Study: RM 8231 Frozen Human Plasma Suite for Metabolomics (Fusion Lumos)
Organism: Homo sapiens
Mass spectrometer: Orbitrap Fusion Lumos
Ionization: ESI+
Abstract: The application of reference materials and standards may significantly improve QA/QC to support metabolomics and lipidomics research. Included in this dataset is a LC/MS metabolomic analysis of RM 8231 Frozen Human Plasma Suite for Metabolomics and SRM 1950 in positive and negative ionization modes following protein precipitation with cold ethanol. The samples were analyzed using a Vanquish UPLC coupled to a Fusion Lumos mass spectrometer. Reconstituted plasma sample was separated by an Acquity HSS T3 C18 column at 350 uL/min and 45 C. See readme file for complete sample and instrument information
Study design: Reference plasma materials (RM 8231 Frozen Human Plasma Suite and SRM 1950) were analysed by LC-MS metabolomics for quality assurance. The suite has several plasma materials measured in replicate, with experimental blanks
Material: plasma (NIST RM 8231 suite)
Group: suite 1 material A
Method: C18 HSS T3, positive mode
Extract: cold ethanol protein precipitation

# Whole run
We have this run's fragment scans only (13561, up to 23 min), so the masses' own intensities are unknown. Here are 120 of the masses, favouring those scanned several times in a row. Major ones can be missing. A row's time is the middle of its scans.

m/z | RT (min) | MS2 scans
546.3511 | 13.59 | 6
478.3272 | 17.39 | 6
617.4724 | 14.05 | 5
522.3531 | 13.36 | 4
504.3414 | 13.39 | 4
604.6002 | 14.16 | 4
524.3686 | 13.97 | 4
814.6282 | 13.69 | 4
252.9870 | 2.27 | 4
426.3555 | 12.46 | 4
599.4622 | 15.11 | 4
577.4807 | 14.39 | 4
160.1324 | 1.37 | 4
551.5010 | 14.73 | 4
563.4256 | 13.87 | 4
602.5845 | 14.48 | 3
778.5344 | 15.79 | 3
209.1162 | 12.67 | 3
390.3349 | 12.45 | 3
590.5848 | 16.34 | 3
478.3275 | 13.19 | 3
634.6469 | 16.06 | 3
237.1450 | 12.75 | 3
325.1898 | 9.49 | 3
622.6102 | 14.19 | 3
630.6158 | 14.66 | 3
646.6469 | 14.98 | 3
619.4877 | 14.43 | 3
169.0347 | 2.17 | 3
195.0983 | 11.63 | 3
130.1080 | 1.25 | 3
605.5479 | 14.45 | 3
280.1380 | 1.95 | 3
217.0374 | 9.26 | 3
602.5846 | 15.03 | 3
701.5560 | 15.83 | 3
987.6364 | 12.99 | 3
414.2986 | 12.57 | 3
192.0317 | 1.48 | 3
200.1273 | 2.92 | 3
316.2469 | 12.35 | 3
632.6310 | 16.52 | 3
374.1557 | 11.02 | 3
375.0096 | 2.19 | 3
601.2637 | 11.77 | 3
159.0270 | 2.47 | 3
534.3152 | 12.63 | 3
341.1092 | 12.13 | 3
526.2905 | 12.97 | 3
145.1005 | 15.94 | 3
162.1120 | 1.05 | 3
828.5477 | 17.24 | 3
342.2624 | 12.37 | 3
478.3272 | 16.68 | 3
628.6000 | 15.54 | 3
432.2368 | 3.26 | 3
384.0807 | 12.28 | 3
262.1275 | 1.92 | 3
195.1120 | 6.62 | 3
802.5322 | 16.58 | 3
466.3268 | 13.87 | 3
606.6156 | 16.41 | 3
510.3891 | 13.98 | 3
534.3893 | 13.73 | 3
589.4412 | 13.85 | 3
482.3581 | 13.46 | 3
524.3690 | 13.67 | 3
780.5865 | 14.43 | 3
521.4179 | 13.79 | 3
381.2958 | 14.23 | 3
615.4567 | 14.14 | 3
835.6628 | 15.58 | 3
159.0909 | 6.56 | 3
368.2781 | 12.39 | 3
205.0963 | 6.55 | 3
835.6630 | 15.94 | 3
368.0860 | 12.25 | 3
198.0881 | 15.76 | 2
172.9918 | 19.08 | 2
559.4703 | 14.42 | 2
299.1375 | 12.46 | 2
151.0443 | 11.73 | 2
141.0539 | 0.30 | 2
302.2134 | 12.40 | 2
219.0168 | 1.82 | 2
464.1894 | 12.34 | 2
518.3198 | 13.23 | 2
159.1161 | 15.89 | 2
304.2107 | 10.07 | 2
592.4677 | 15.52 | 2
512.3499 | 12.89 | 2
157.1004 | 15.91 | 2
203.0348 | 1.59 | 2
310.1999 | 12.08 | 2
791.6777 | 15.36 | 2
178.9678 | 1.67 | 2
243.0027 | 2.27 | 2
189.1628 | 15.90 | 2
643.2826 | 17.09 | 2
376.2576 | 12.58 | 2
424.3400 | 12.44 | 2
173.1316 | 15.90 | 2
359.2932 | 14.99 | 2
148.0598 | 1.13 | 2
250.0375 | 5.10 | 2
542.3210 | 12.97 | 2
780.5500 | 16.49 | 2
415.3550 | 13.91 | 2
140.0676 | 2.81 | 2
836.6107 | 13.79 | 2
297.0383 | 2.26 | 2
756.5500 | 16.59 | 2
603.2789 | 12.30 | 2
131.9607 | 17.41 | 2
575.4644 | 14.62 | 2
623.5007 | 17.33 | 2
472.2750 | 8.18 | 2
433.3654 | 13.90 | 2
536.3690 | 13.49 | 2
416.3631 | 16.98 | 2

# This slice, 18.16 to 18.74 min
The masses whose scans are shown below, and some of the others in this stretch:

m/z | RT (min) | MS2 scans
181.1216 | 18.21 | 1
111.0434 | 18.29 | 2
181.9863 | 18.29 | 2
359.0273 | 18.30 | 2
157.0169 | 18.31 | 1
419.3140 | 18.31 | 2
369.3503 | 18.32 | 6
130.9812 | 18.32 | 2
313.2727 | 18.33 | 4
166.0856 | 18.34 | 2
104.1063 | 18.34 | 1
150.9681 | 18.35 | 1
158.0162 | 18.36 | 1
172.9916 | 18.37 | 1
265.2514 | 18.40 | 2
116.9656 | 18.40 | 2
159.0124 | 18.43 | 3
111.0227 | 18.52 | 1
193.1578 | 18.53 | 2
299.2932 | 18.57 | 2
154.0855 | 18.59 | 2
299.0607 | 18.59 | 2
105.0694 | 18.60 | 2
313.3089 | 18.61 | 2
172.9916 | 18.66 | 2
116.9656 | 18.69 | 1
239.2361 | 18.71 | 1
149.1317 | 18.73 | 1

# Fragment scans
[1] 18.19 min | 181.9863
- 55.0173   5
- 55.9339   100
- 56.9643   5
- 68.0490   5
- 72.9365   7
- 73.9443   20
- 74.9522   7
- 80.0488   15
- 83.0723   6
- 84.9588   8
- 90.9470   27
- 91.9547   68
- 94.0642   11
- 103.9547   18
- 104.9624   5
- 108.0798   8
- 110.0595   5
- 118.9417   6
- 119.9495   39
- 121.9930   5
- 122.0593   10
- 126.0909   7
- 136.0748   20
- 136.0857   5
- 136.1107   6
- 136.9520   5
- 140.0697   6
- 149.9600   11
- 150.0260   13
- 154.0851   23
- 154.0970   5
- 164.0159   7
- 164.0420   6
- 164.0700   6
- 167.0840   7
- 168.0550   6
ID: Probably not a sample metabolite as such: iron adduct ion, FeC3H10O5+.

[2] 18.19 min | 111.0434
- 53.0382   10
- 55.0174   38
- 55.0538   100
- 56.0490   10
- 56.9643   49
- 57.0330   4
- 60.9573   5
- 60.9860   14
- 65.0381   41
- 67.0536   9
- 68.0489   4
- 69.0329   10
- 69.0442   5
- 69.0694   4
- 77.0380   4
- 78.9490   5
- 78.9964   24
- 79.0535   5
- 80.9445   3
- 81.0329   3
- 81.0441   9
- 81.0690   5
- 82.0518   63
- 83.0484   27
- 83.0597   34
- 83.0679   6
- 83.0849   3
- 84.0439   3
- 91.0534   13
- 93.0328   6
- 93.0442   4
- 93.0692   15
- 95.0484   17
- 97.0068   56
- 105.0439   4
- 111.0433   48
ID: C6H7O2+; most likely C6H6O2 as [M+H]+. No structure assigned.

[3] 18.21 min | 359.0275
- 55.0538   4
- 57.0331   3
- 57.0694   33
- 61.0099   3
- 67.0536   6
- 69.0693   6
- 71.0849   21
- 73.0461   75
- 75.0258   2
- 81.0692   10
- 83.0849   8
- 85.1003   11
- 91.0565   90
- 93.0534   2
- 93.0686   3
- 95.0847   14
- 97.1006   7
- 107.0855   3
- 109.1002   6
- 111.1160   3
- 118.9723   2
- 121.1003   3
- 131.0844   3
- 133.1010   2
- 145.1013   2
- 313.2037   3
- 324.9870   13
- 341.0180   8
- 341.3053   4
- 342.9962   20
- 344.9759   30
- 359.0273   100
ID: By mass alone: 109.1002 C8H13+, 97.1006 C7H13+, 95.0847 C7H11+, 85.1003 C6H13+, 83.0849 C6H11+, 81.0692 C6H9+, 71.0849 C5H11+, 69.0693 C5H9+, 67.0536 C5H7+, 57.0694 C4H9+.

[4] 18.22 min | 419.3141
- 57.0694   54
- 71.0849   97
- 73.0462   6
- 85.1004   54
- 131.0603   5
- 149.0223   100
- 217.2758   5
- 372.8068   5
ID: Ranked ion formulas (unconfirmed): C26H43O4+ 0.88. The first would be C26H42O4 as [M+H]+. Assuming C26H43O4+: assigned ions: 149.0223 C8H5O3+, 85.1004 C6H13+, 71.0849 C5H11+, 57.0694 C4H9+.

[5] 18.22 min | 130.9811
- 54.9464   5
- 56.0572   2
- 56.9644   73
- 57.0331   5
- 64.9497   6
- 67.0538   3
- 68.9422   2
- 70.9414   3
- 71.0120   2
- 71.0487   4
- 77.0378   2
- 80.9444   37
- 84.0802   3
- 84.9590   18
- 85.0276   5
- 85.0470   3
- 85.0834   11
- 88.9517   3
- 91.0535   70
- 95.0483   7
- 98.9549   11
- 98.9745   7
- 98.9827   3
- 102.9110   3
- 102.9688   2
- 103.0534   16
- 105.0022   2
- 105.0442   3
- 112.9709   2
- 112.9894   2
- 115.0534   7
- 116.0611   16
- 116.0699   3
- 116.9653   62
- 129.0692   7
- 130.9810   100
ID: Precursor loses CH4O to 98.9549.

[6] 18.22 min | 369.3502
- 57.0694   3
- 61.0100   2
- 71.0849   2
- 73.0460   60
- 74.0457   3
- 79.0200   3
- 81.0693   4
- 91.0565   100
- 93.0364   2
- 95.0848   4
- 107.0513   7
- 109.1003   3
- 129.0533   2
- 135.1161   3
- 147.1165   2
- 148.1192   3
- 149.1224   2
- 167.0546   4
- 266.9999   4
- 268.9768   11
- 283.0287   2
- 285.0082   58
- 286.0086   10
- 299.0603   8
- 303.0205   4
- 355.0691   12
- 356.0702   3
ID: Likely siloxane background ion.

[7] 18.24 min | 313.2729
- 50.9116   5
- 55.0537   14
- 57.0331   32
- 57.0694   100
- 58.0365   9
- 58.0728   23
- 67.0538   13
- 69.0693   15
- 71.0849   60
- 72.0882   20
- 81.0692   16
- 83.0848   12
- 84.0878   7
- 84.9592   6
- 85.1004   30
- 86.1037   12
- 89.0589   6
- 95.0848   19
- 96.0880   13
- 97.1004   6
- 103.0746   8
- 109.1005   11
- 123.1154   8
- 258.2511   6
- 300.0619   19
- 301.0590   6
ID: Probably MG 16:0, C19H38O4, as [M+H-H2O]+.
Peak assignments:
123.1154 C9H15+
109.1005 C8H13+
103.0746 C5H11O2+
97.1004 C7H13+
95.0848 C7H11+
85.1004 C6H13+
83.0848 C6H11+
81.0692 C6H9+
71.0849 C5H11+
69.0693 C5H9+
67.0538 C5H7+
57.0694 C4H9+
57.0331 C3H5O+
55.0537 C4H7+

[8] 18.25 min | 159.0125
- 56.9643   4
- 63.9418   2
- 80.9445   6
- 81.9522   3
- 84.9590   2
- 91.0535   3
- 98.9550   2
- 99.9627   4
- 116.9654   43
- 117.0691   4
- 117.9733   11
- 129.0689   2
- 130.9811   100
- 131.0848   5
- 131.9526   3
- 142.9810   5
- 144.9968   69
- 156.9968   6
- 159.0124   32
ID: Likely inorganic or metal-containing ion.

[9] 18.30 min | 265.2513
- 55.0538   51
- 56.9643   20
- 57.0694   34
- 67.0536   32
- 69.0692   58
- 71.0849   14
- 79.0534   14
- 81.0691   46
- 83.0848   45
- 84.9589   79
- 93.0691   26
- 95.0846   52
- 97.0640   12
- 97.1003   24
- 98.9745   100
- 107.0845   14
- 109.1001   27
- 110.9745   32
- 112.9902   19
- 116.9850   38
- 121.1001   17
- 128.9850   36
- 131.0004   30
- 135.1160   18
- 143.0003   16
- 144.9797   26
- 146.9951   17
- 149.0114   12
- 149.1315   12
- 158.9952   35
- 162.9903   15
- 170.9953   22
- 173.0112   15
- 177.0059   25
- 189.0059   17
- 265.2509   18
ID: Composition C18H33O+; not identified further. Much of the strong signal is not assigned to this ion.

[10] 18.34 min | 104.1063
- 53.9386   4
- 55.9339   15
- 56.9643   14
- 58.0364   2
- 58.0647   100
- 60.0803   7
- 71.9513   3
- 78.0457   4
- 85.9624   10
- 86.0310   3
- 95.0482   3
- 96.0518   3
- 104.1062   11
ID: Tentatively Choline, C[N+](C)(C)CCO (C5H14NO, [M]+). This spectrum alone may not be enough to confirm it.
Peak assignments:
104.1062 C5H14NO+ precursor
60.0803 C3H10N+ loss of C2H4O
58.0647 C3H8N+ loss of C2H6O
Possible structures for C5H14NO [M]+ (probability):
0.55 Choline, C[N+](C)(C)CCO
0.45 something else

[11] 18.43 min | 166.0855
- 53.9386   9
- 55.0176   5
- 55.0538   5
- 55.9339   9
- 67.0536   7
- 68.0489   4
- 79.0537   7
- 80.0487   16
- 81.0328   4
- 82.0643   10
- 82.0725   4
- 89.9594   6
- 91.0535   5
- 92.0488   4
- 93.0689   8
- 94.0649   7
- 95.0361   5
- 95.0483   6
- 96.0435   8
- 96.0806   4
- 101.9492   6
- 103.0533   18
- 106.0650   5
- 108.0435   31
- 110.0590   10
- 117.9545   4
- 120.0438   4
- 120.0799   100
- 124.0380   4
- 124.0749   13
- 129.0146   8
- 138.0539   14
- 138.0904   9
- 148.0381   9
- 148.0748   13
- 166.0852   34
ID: Composition C9H12NO2+; not identified further. A better scan would help confirm this.
Peak assignments:
166.0852 C9H12NO2+ precursor
148.0748 C9H10NO+ loss of H2O
138.0904 C8H12NO+ loss of CO
138.0539 C7H8NO2+ loss of C2H4
124.0749 C7H10NO+ loss of C2H2O
124.0380 C6H6NO2+ loss of C3H6
120.0799 C8H10N+ loss of CH2O2
110.0590 C6H8NO+ loss of C3H4O
108.0435 C6H6NO+ loss of C3H6O
106.0650 C7H8N+ loss of C2H4O2
103.0533 C8H7+ loss of CH5NO2
96.0435 C5H6NO+ loss of C4H6O
95.0483 C6H7O+ loss of C3H5NO
94.0649 C6H8N+ loss of C3H4O2
93.0689 C7H9+ loss of C2H3NO2
92.0488 C6H6N+ loss of C3H6O2
91.0535 C7H7+ loss of C2H5NO2
82.0643 C5H8N+ loss of C4H4O2
80.0487 C5H6N+ loss of C4H6O2
79.0537 C6H7+ loss of C3H5NO2
67.0536 C5H7+ loss of C4H5NO2
55.0538 C4H7+
55.0176 C3H3O+

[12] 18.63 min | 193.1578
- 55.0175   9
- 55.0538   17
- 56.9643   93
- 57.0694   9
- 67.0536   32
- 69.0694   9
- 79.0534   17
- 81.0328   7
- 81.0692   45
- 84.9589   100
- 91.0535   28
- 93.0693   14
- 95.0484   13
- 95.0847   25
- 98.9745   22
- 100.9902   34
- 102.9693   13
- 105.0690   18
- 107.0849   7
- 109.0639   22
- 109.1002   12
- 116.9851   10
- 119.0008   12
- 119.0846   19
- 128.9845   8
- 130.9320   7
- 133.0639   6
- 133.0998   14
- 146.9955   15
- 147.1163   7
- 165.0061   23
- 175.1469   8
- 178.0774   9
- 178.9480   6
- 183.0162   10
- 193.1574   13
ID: Composition C13H21O+; not identified further.

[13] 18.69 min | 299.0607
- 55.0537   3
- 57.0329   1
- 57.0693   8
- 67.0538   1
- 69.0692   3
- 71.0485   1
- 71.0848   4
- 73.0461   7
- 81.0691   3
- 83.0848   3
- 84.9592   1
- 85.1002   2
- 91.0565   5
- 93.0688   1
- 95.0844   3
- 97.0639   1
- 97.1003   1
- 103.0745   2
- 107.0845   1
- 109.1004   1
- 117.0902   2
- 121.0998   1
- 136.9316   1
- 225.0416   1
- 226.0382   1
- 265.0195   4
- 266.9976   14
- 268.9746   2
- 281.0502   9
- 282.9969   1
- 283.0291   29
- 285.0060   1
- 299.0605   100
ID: Precursor loses H2O to 281.0502. By mass alone: 95.0844 C7H11+, 85.1002 C6H13+, 83.0848 C6H11+, 81.0691 C6H9+, 71.0848 C5H11+, 69.0692 C5H9+, 57.0693 C4H9+, 55.0537 C4H7+.

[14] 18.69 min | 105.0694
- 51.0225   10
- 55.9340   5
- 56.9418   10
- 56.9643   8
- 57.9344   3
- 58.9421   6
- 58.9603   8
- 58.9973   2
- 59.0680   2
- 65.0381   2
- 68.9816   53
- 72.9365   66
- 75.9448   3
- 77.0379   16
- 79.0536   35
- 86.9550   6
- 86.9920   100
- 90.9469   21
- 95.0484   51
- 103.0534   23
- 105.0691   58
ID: Tentative composition C8H9+.

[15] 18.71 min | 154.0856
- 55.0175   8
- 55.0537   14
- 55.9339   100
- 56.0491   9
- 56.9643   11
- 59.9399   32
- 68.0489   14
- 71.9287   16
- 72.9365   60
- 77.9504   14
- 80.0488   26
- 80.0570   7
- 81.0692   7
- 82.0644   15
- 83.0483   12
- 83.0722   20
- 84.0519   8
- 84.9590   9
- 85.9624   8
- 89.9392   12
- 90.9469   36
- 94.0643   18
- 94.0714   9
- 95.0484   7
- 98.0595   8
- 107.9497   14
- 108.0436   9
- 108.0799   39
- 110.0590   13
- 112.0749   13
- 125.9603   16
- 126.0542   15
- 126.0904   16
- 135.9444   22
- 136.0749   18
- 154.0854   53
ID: Composition C8H12NO2+; not identified further.

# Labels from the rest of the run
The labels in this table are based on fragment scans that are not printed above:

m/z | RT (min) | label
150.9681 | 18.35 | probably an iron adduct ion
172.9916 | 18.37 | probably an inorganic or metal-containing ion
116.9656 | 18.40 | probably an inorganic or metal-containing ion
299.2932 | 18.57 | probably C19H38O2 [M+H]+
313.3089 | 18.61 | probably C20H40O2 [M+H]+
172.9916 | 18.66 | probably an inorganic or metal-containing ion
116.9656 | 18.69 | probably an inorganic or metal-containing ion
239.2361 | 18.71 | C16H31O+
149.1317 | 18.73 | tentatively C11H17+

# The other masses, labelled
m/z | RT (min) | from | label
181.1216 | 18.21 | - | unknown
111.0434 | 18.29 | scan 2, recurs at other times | probably C6H6O2 [M+H]+ (perhaps background, or a peak's tail)
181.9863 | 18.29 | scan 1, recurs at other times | probably an iron adduct ion (perhaps background, or a peak's tail)
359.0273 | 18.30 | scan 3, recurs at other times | unknown (perhaps background, or a peak's tail)
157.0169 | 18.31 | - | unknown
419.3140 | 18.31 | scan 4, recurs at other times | unknown (perhaps background, or a peak's tail)
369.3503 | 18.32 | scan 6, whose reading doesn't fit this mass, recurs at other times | unknown (perhaps background, or a peak's tail)
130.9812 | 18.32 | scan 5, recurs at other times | unknown (perhaps background, or a peak's tail)
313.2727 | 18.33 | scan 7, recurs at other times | likely MG 16:0, C19H38O4 [M+H-H2O]+ (perhaps background, or a peak's tail)
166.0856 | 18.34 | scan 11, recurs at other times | probably C9H12NO2+ (perhaps background, or a peak's tail)
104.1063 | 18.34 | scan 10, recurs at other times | tentatively Choline, C5H14NO [M]+ (perhaps background, or a peak's tail)
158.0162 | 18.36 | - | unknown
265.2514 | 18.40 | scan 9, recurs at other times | probably C18H33O+ (the spectrum may be mixed) (perhaps background, or a peak's tail)
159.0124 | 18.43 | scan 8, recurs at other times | probably an inorganic or metal-containing ion (perhaps background, or a peak's tail)
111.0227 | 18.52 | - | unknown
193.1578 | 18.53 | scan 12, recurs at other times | probably C13H21O+ (perhaps background, or a peak's tail)
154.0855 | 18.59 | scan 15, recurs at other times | probably C8H12NO2+ (perhaps background, or a peak's tail)
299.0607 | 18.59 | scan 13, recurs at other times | unknown (perhaps background, or a peak's tail)
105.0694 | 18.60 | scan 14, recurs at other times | tentatively C8H9+ (perhaps background, or a peak's tail)